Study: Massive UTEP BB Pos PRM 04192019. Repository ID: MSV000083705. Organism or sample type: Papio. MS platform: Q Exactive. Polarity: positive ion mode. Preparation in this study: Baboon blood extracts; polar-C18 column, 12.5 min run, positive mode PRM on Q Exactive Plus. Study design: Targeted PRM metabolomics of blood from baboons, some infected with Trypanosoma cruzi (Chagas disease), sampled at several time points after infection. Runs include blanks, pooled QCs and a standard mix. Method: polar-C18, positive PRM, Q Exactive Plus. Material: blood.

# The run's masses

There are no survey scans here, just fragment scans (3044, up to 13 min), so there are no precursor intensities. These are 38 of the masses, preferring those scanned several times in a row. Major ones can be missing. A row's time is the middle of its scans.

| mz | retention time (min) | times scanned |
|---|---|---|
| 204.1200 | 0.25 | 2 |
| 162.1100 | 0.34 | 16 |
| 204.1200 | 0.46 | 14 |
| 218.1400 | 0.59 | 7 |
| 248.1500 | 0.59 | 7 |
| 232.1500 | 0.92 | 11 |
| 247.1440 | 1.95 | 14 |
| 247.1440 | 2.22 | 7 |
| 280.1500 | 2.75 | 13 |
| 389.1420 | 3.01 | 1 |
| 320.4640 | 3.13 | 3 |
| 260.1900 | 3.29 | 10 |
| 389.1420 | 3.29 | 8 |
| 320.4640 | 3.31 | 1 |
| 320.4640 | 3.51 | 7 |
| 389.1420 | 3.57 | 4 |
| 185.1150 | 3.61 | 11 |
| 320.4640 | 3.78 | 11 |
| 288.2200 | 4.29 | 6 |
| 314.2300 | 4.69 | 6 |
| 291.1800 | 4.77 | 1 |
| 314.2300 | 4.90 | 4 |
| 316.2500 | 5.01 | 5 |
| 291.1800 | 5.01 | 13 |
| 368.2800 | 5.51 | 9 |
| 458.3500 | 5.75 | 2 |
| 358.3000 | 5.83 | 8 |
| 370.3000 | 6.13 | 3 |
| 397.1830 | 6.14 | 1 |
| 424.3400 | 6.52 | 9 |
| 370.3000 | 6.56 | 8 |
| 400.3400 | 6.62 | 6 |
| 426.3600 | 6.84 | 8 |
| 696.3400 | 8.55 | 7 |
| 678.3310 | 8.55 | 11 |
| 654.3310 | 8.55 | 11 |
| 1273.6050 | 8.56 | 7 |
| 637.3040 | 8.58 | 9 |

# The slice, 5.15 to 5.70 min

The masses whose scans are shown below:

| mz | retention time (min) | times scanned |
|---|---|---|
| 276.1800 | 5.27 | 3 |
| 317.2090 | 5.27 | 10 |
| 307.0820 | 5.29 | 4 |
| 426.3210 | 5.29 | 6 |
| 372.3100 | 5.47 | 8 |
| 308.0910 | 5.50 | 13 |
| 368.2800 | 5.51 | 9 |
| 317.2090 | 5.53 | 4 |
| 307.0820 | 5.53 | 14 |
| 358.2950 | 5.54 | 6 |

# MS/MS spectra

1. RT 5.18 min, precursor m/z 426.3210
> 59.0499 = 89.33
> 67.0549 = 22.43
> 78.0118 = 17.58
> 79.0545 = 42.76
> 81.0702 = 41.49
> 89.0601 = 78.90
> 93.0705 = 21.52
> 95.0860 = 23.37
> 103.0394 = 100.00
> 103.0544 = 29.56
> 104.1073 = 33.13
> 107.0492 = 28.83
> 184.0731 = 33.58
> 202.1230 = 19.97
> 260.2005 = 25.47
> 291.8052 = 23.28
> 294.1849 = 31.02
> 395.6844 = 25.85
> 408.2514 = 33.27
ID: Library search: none. Candidate ion formulas, none certain: C24H44NO5+ 0.62. If C24H44NO5+: assigned ions: 202.1230 C13H16NO+, 107.0492 C7H7O+, 103.0544 C8H7+, 103.0394 C4H7O3+, 95.0860 C7H11+, 93.0705 C7H9+, 81.0702 C6H9+, 79.0545 C6H7+, 67.0549 C5H7+, 59.0499 C3H7O+.

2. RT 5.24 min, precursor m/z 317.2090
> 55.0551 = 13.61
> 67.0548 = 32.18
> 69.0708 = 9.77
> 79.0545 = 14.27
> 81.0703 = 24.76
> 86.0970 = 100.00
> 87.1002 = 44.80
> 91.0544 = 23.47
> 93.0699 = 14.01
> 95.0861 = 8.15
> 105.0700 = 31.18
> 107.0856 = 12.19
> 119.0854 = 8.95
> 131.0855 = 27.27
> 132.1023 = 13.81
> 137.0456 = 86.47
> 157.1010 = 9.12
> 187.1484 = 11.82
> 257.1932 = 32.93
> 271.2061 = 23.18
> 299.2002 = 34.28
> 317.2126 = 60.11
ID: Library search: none. No confident formula. Precursor loses H2O to 299.2002, CH2O2 to 271.2061. Fragments with one fitting formula: 107.0856 C8H11+, 105.0700 C8H9+, 95.0861 C7H11+, 93.0699 C7H9+, 91.0544 C7H7+, 86.0970 C5H12N+, 81.0703 C6H9+, 79.0545 C6H7+, 69.0708 C5H9+, 67.0548 C5H7+, 55.0551 C4H7+. Possible markers: 91.0544 (benzyl or tropylium), 86.0970 (leucine or isoleucine immonium).

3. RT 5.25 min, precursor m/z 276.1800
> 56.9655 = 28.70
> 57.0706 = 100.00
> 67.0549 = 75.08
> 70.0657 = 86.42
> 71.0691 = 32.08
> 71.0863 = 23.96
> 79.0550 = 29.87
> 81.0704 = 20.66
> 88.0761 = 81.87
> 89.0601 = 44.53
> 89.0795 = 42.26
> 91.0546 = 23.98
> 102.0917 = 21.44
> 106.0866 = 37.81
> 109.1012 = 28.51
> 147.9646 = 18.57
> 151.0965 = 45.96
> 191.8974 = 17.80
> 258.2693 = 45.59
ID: Ion formula C13H26NO5+; adduct and structure open. This scan alone may not settle the call.
Peak formulas, by exact mass:
- 151.0965: C6H15O4+
- 109.1012: C8H13+
- 106.0866: C4H12NO2+
- 102.0917: C5H12NO+
- 91.0546: C7H7+
- 89.0601: C4H9O2+
- 88.0761: C4H10NO+
- 81.0704: C6H9+
- 79.0550: C6H7+
- 71.0863: C5H11+
- 70.0657: C4H8N+
- 67.0549: C5H7+
- 57.0706: C4H9+

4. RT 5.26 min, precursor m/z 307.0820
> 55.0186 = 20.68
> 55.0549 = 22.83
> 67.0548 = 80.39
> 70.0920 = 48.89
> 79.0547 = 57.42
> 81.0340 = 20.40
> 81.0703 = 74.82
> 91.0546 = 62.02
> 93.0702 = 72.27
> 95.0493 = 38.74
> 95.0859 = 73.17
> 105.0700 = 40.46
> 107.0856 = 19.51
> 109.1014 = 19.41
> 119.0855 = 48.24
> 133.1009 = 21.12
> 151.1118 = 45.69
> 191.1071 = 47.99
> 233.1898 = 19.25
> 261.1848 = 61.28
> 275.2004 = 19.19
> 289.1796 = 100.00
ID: Tentative composition C15H15O7+. The call may need more than this one scan.
Peak formulas, by exact mass:
- 191.1071: C12H15O2+
- 119.0855: C9H11+
- 107.0856: C8H11+
- 105.0700: C8H9+
- 95.0859: C7H11+
- 95.0493: C6H7O+
- 93.0702: C7H9+
- 91.0546: C7H7+
- 81.0703: C6H9+
- 81.0340: C5H5O+
- 79.0547: C6H7+
- 67.0548: C5H7+
- 55.0549: C4H7+
- 55.0186: C3H3O+

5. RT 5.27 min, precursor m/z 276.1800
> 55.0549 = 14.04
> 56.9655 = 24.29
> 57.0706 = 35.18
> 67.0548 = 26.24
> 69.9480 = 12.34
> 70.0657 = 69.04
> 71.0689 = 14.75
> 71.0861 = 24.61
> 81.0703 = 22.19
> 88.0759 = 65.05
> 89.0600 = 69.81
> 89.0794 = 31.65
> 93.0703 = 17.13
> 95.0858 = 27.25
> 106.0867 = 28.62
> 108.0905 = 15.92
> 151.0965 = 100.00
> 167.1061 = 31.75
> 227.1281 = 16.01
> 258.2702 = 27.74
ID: Tentative composition C13H26NO5+. This scan alone may not settle the call.
Peak formulas, by exact mass:
- 227.1281: C12H19O4+
- 167.1061: C10H15O2+
- 151.0965: C6H15O4+
- 106.0867: C4H12NO2+
- 95.0858: C7H11+
- 93.0703: C7H9+
- 89.0600: C4H9O2+
- 88.0759: C4H10NO+
- 81.0703: C6H9+
- 71.0861: C5H11+
- 70.0657: C4H8N+
- 67.0548: C5H7+
- 57.0706: C4H9+
- 55.0549: C4H7+

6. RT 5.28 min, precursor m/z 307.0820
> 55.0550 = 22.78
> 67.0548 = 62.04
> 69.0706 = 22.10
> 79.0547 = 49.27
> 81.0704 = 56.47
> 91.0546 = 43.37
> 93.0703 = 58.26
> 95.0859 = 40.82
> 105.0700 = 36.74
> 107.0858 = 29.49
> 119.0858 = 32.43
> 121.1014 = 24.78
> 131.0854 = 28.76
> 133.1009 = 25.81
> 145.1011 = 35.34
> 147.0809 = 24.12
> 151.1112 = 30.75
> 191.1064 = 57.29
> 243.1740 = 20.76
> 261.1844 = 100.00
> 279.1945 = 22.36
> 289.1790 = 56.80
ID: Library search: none. No confident formula. Fragments with one fitting formula: 121.1014 C9H13+, 119.0858 C9H11+, 107.0858 C8H11+, 105.0700 C8H9+, 95.0859 C7H11+, 93.0703 C7H9+, 91.0546 C7H7+, 81.0704 C6H9+, 79.0547 C6H7+, 69.0706 C5H9+, 67.0548 C5H7+, 55.0550 C4H7+. Possible markers: 91.0546 (benzyl or tropylium).

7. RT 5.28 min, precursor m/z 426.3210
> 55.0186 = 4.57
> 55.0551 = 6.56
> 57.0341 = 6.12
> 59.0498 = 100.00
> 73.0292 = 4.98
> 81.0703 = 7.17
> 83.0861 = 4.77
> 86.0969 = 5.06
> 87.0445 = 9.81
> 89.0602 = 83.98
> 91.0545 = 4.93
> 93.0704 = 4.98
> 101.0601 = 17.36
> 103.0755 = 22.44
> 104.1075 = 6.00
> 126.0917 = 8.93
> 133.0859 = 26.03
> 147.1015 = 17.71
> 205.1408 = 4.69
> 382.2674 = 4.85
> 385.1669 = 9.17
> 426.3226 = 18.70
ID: Tentative composition C24H44NO5+.
Peak formulas, by exact mass:
- 426.3226: C24H44NO5+ (precursor)
- 147.1015: C7H15O3+
- 126.0917: C7H12NO+
- 104.1075: C5H14NO+
- 103.0755: C5H11O2+
- 101.0601: C5H9O2+
- 93.0704: C7H9+
- 91.0545: C7H7+
- 87.0445: C4H7O2+
- 86.0969: C5H12N+
- 83.0861: C6H11+
- 81.0703: C6H9+
- 73.0292: C3H5O2+
- 59.0498: C3H7O+
- 57.0341: C3H5O+
- 55.0551: C4H7+
- 55.0186: C3H3O+

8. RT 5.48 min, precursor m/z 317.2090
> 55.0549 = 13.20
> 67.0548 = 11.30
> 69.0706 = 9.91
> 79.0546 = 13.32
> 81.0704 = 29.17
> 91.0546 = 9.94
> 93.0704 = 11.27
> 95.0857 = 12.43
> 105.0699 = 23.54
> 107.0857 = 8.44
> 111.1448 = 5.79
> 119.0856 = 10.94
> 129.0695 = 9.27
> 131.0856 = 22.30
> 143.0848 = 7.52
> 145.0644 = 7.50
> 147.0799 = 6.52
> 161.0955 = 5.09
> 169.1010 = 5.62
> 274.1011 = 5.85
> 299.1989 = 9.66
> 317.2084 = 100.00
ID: C20H28O3, [M+H]+: 9-hydroxy-1,4a-dimethyl-7-propan-2-yl-2,3,4,9,10,10a-hexahydrophenanthrene-1-carboxylic acid or an isomer (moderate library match). CC(C)c1ccc2c(c1)C(O)CC1C(C)(C(=O)O)CCCC21C Ambiguous: 7-ethenyl-1,4a,7-trimethyl-6-oxo-2,3,4,8,8a,9,10,10a-octahydrophenanthrene-1-carboxylic acid (C=CC1(C)CC2CCC3C(C)(C(=O)O)CCCC3(C)C2=CC1=O) fits too. Class: Prenol lipids.
Peak formulas, by exact mass:
- 317.2084: C20H29O3+ (precursor)
- 169.1010: C13H13+
- 161.0955: C11H13O+
- 147.0799: C10H11O+
- 145.0644: C10H9O+
- 143.0848: C11H11+
- 131.0856: C10H11+
- 129.0695: C10H9+
- 119.0856: C9H11+
- 107.0857: C8H11+
- 105.0699: C8H9+
- 95.0857: C7H11+
- 93.0704: C7H9+
- 91.0546: C7H7+
- 81.0704: C6H9+
- 79.0546: C6H7+
- 69.0706: C5H9+
- 67.0548: C5H7+
- 55.0549: C4H7+

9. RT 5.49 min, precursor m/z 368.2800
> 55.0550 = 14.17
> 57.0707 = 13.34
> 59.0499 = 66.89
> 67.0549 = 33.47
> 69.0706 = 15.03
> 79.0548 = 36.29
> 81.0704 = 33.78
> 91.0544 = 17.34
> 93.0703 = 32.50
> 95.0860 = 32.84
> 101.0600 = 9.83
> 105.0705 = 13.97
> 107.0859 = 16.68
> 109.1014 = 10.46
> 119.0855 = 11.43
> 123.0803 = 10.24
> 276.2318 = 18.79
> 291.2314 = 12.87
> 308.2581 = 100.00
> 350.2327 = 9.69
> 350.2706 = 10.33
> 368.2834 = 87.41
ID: Ion formula C21H38NO4+; adduct and structure open.
Peak formulas, by exact mass:
- 368.2834: C21H38NO4+ (precursor)
- 350.2706: C21H36NO3+ (H2O lost)
- 308.2581: C19H34NO2+ (C2H4O2 lost)
- 291.2314: C19H31O2+ (C2H7NO2 lost)
- 276.2318: C18H30NO+ (C3H8O3 lost)
- 123.0803: C8H11O+
- 119.0855: C9H11+
- 109.1014: C8H13+
- 107.0859: C8H11+
- 105.0705: C8H9+
- 101.0600: C5H9O2+
- 95.0860: C7H11+
- 93.0703: C7H9+
- 91.0544: C7H7+
- 81.0704: C6H9+
- 79.0548: C6H7+
- 69.0706: C5H9+
- 67.0549: C5H7+
- 59.0499: C3H7O+
- 57.0707: C4H9+
- 55.0550: C4H7+

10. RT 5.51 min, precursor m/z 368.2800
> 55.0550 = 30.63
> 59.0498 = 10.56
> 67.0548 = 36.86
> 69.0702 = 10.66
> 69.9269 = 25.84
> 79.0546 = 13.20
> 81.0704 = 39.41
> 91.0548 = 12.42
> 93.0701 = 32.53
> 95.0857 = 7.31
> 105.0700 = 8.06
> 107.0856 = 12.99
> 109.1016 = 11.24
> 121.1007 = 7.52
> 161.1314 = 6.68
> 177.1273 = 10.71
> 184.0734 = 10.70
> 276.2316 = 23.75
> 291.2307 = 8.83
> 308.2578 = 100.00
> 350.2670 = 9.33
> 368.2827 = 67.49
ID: Ion formula C21H38NO4+; adduct and structure open.
Peak formulas, by exact mass:
- 368.2827: C21H38NO4+ (precursor)
- 350.2670: C21H36NO3+ (H2O lost)
- 308.2578: C19H34NO2+ (C2H4O2 lost)
- 291.2307: C19H31O2+ (C2H7NO2 lost)
- 276.2316: C18H30NO+ (C3H8O3 lost)
- 177.1273: C12H17O+
- 161.1314: C12H17+
- 121.1007: C9H13+
- 109.1016: C8H13+
- 107.0856: C8H11+
- 105.0700: C8H9+
- 95.0857: C7H11+
- 93.0701: C7H9+
- 91.0548: C7H7+
- 81.0704: C6H9+
- 79.0546: C6H7+
- 69.0702: C5H9+
- 67.0548: C5H7+
- 59.0498: C3H7O+
- 55.0550: C4H7+

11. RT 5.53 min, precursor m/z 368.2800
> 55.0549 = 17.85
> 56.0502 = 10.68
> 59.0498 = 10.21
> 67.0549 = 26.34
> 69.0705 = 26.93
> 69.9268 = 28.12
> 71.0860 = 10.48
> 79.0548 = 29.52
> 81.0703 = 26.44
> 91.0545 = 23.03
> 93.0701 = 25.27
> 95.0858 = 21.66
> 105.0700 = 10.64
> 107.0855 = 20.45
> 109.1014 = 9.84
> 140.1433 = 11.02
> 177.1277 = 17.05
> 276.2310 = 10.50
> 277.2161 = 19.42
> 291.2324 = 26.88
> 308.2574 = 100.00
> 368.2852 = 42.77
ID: Ion formula C21H38NO4+; adduct and structure open.
Peak formulas, by exact mass:
- 308.2574: C19H34NO2+ (C2H4O2 lost)
- 291.2324: C19H31O2+ (C2H7NO2 lost)
- 277.2161: C18H29O2+ (C3H9NO2 lost)
- 276.2310: C18H30NO+ (C3H8O3 lost)
- 177.1277: C12H17O+
- 140.1433: C9H18N+
- 109.1014: C8H13+
- 107.0855: C8H11+
- 105.0700: C8H9+
- 95.0858: C7H11+
- 93.0701: C7H9+
- 91.0545: C7H7+
- 81.0703: C6H9+
- 79.0548: C6H7+
- 71.0860: C5H11+
- 69.0705: C5H9+
- 67.0549: C5H7+
- 59.0498: C3H7O+
- 56.0502: C3H6N+
- 55.0549: C4H7+

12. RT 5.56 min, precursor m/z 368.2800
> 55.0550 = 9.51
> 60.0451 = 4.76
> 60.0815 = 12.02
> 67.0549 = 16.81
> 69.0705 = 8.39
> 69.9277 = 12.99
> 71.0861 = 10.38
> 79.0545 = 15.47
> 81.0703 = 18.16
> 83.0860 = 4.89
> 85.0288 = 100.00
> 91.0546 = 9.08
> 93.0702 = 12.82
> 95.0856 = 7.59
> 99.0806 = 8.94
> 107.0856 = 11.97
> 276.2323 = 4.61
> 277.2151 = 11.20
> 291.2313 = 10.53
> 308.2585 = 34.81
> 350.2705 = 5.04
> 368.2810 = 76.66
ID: Ion formula C21H38NO4+; adduct and structure open. Likely class: Fatty Acyls.
Peak formulas, by exact mass:
- 368.2810: C21H38NO4+ (precursor)
- 350.2705: C21H36NO3+ (H2O lost)
- 308.2585: C19H34NO2+ (C2H4O2 lost)
- 291.2313: C19H31O2+ (C2H7NO2 lost)
- 277.2151: C18H29O2+ (C3H9NO2 lost)
- 276.2323: C18H30NO+ (C3H8O3 lost)
- 107.0856: C8H11+
- 99.0806: C6H11O+
- 95.0856: C7H11+
- 93.0702: C7H9+
- 91.0546: C7H7+
- 85.0288: C4H5O2+
- 83.0860: C6H11+
- 81.0703: C6H9+
- 79.0545: C6H7+
- 71.0861: C5H11+
- 69.0705: C5H9+
- 67.0549: C5H7+
- 60.0815: C3H10N+
- 60.0451: C2H6NO+
- 55.0550: C4H7+

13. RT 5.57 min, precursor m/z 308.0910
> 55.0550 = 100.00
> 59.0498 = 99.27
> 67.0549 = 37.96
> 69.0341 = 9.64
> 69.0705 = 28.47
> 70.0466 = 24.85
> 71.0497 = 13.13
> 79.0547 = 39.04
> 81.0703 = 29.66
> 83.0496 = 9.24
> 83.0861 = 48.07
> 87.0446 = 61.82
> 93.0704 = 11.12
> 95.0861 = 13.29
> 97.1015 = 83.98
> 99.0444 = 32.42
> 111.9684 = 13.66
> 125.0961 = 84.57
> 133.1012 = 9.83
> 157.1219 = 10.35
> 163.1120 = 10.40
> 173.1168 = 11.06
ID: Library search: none. Candidate ion formulas, none certain: C10H18N3O6S+ 0.19. Fragments with one fitting formula: 97.1015 C7H13+, 95.0861 C7H11+, 93.0704 C7H9+, 87.0446 C4H7O2+, 83.0861 C6H11+, 81.0703 C6H9+, 79.0547 C6H7+, 69.0705 C5H9+, 67.0549 C5H7+, 59.0498 C3H7O+, 55.0550 C4H7+.

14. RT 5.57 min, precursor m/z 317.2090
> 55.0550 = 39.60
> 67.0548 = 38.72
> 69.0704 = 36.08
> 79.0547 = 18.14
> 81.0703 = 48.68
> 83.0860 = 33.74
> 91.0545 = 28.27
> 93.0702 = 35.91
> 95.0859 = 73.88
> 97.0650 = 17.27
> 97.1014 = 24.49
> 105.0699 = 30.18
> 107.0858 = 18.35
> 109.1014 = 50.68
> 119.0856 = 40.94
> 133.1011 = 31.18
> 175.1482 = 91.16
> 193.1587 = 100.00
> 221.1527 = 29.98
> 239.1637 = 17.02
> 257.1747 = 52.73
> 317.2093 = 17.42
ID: Ion C20H29O3+, likely [M+H]+ of C20H28O3; structure open. This scan alone may not settle the call.
Peak formulas, by exact mass:
- 317.2093: C20H29O3+ (precursor)
- 239.1637: C14H23O3+ (C6H6 lost)
- 221.1527: C14H21O2+ (C6H8O lost)
- 193.1587: C13H21O+
- 175.1482: C13H19+
- 133.1011: C10H13+
- 119.0856: C9H11+
- 109.1014: C8H13+
- 107.0858: C8H11+
- 105.0699: C8H9+
- 97.1014: C7H13+
- 97.0650: C6H9O+
- 95.0859: C7H11+
- 93.0702: C7H9+
- 91.0545: C7H7+
- 83.0860: C6H11+
- 81.0703: C6H9+
- 79.0547: C6H7+
- 69.0704: C5H9+
- 67.0548: C5H7+
- 55.0550: C4H7+

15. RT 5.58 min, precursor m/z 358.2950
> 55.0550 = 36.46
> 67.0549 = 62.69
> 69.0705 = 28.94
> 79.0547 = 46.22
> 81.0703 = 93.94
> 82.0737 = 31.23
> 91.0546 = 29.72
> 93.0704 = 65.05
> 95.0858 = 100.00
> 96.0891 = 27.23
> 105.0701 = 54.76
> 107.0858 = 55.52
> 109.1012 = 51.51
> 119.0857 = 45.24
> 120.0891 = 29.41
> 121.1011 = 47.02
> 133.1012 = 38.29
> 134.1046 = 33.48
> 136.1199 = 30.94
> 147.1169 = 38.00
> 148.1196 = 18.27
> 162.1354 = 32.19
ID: Tentative composition C20H40NO4+. This scan alone may not settle the call.
Peak formulas, by exact mass:
- 147.1169: C11H15+
- 133.1012: C10H13+
- 121.1011: C9H13+
- 119.0857: C9H11+
- 109.1012: C8H13+
- 107.0858: C8H11+
- 105.0701: C8H9+
- 95.0858: C7H11+
- 93.0704: C7H9+
- 91.0546: C7H7+
- 81.0703: C6H9+
- 79.0547: C6H7+
- 69.0705: C5H9+
- 67.0549: C5H7+
- 55.0550: C4H7+

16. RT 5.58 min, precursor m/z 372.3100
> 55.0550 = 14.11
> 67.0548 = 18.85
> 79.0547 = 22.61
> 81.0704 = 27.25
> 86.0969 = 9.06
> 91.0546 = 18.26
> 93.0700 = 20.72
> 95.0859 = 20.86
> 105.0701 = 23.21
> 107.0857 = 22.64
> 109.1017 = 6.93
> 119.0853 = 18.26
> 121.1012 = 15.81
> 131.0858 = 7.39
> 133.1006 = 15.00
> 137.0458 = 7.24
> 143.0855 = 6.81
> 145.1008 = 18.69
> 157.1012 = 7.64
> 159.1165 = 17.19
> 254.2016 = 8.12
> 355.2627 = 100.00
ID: Tentative composition C21H42NO4+. This scan alone may not settle the call.
Peak formulas, by exact mass:
- 159.1165: C12H15+
- 157.1012: C12H13+
- 145.1008: C11H13+
- 143.0855: C11H11+
- 133.1006: C10H13+
- 131.0858: C10H11+
- 121.1012: C9H13+
- 119.0853: C9H11+
- 109.1017: C8H13+
- 107.0857: C8H11+
- 105.0701: C8H9+
- 95.0859: C7H11+
- 93.0700: C7H9+
- 91.0546: C7H7+
- 86.0969: C5H12N+
- 81.0704: C6H9+
- 79.0547: C6H7+
- 67.0548: C5H7+
- 55.0550: C4H7+

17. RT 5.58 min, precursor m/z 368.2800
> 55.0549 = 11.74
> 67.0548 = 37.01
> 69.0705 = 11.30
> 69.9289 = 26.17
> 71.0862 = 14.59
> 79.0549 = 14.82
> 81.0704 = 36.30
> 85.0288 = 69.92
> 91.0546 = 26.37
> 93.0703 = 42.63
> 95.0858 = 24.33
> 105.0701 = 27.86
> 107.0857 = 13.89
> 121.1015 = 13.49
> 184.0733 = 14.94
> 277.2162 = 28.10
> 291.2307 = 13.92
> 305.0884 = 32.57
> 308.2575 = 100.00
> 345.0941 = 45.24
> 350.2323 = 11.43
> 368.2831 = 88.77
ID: Tentative composition C21H38NO4+.
Peak formulas, by exact mass:
- 368.2831: C21H38NO4+ (precursor)
- 308.2575: C19H34NO2+ (C2H4O2 lost)
- 291.2307: C19H31O2+ (C2H7NO2 lost)
- 277.2162: C18H29O2+ (C3H9NO2 lost)
- 121.1015: C9H13+
- 107.0857: C8H11+
- 105.0701: C8H9+
- 95.0858: C7H11+
- 93.0703: C7H9+
- 91.0546: C7H7+
- 85.0288: C4H5O2+
- 81.0704: C6H9+
- 79.0549: C6H7+
- 71.0862: C5H11+
- 69.0705: C5H9+
- 67.0548: C5H7+
- 55.0549: C4H7+

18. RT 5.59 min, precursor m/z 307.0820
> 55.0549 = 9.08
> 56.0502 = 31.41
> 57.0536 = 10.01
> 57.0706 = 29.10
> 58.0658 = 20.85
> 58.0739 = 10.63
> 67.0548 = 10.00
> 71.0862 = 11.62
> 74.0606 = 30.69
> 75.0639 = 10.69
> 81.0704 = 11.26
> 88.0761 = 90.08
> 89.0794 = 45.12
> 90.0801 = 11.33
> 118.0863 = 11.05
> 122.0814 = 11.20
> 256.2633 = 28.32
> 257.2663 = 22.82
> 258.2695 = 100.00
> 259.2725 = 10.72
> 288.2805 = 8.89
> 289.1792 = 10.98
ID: Tentative composition C16H11N4O3+. The call may need more than this one scan.

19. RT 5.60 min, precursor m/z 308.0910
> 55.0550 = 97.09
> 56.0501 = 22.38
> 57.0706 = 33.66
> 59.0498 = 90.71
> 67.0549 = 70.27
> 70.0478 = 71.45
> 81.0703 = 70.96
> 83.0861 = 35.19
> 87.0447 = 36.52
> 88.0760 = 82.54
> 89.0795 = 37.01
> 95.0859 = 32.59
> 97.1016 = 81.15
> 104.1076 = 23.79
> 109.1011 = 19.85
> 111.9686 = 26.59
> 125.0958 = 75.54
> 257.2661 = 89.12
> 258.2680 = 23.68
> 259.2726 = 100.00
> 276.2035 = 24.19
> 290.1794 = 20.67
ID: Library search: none. No confident formula. Fragments with one fitting formula: 104.1076 C5H14NO+, 97.1016 C7H13+, 95.0859 C7H11+, 88.0760 C4H10NO+, 87.0447 C4H7O2+, 83.0861 C6H11+, 81.0703 C6H9+, 67.0549 C5H7+, 59.0498 C3H7O+, 57.0706 C4H9+, 56.0501 C3H6N+, 55.0550 C4H7+. Possible markers: 104.1076 (choline).

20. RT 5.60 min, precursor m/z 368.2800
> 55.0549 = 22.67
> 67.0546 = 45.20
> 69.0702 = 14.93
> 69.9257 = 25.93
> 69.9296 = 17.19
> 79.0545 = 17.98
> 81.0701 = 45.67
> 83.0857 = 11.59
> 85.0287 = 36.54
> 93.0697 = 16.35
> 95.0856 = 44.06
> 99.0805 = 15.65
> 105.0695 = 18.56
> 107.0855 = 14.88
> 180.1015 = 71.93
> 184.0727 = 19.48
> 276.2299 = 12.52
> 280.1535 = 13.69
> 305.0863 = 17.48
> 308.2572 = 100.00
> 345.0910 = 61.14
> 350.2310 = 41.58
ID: Tentative composition C21H38NO4+.
Peak formulas, by exact mass:
- 308.2572: C19H34NO2+ (C2H4O2 lost)
- 180.1015: C10H14NO2+
- 107.0855: C8H11+
- 105.0695: C8H9+
- 99.0805: C6H11O+
- 95.0856: C7H11+
- 93.0697: C7H9+
- 85.0287: C4H5O2+
- 83.0857: C6H11+
- 81.0701: C6H9+
- 79.0545: C6H7+
- 69.0702: C5H9+
- 67.0546: C5H7+
- 55.0549: C4H7+

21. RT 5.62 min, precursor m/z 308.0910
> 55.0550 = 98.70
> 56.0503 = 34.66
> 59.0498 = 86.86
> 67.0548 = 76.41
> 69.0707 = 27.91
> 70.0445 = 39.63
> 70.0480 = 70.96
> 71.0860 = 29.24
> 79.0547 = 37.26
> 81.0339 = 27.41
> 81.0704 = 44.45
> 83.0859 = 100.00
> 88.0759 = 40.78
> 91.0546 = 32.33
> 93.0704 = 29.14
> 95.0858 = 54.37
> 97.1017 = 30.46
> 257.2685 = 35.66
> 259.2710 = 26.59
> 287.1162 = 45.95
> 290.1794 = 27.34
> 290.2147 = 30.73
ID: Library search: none. Candidate ion formulas, none certain: C18H14NO4+ 0.23. Fragments with one fitting formula: 97.1017 C7H13+, 95.0858 C7H11+, 93.0704 C7H9+, 91.0546 C7H7+, 88.0759 C4H10NO+, 83.0859 C6H11+, 81.0704 C6H9+, 79.0547 C6H7+, 71.0860 C5H11+, 69.0707 C5H9+, 67.0548 C5H7+, 59.0498 C3H7O+, 56.0503 C3H6N+, 55.0550 C4H7+. Possible markers: 91.0546 (benzyl or tropylium).

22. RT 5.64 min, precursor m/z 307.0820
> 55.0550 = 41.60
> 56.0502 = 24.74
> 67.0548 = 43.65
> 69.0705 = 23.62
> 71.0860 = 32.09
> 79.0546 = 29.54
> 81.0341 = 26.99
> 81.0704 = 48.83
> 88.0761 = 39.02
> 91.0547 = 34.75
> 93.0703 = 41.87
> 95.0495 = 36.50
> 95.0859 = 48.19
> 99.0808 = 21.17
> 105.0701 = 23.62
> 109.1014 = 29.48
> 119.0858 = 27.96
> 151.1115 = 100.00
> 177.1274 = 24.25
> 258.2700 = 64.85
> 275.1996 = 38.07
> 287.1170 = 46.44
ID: Tentative composition C15H15O7+. The call may need more than this one scan.

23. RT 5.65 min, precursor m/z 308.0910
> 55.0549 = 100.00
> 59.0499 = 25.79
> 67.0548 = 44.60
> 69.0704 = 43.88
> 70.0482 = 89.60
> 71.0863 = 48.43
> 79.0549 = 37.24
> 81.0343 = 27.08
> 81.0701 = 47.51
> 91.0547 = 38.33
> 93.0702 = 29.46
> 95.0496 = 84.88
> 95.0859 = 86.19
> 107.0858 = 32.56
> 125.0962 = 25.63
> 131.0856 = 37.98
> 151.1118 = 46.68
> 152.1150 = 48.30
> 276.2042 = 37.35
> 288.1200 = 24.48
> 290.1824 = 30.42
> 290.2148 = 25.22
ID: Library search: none. No confident formula. Fragments with one fitting formula: 107.0858 C8H11+, 95.0859 C7H11+, 93.0702 C7H9+, 91.0547 C7H7+, 81.0701 C6H9+, 79.0549 C6H7+, 71.0863 C5H11+, 69.0704 C5H9+, 67.0548 C5H7+, 59.0499 C3H7O+, 55.0549 C4H7+. Possible markers: 91.0547 (benzyl or tropylium).

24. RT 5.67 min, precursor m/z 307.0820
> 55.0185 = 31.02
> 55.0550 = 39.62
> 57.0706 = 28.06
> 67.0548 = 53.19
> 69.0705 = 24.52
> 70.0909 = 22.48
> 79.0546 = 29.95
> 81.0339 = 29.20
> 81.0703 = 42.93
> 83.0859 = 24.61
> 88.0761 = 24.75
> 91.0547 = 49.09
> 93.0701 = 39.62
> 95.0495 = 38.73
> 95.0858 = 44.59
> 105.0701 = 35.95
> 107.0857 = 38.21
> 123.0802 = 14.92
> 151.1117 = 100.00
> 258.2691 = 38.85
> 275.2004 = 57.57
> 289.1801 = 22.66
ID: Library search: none. No confident formula. Fragments with one fitting formula: 107.0857 C8H11+, 105.0701 C8H9+, 95.0858 C7H11+, 93.0701 C7H9+, 91.0547 C7H7+, 88.0761 C4H10NO+, 83.0859 C6H11+, 81.0703 C6H9+, 79.0546 C6H7+, 69.0705 C5H9+, 67.0548 C5H7+, 57.0706 C4H9+, 55.0550 C4H7+, 55.0185 C3H3O+. Possible markers: 91.0547 (benzyl or tropylium).

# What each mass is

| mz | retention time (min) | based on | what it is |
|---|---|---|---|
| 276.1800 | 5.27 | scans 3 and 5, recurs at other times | probably C13H26NO5+ (perhaps background, or a peak's tail) |
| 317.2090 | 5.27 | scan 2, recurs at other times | not assigned (perhaps background, or a peak's tail) |
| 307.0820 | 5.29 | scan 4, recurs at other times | tentatively C15H15O7+ (perhaps background, or a peak's tail) |
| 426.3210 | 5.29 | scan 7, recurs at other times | tentatively C24H44NO5+ (perhaps background, or a peak's tail) |
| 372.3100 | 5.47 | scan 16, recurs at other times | tentatively C21H42NO4+ (perhaps background, or a peak's tail) |
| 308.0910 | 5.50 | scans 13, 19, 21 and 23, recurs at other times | not assigned (perhaps background, or a peak's tail) |
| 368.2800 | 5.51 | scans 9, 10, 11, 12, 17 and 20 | C21H38NO4+ |
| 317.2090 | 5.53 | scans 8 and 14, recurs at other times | tentatively 9-hydroxy-1,4a-dimethyl-7-propan-2-yl-2,3,4,9,10,10a-hexahydrophenanthrene-1-carboxylic acid or an isomer, C20H28O3 [M+H]+ (perhaps background, or a peak's tail) |
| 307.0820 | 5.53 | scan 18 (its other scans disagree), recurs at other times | tentatively C16H11N4O3+ (perhaps background, or a peak's tail) |
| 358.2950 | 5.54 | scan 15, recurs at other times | tentatively C20H40NO4+ (perhaps background, or a peak's tail) |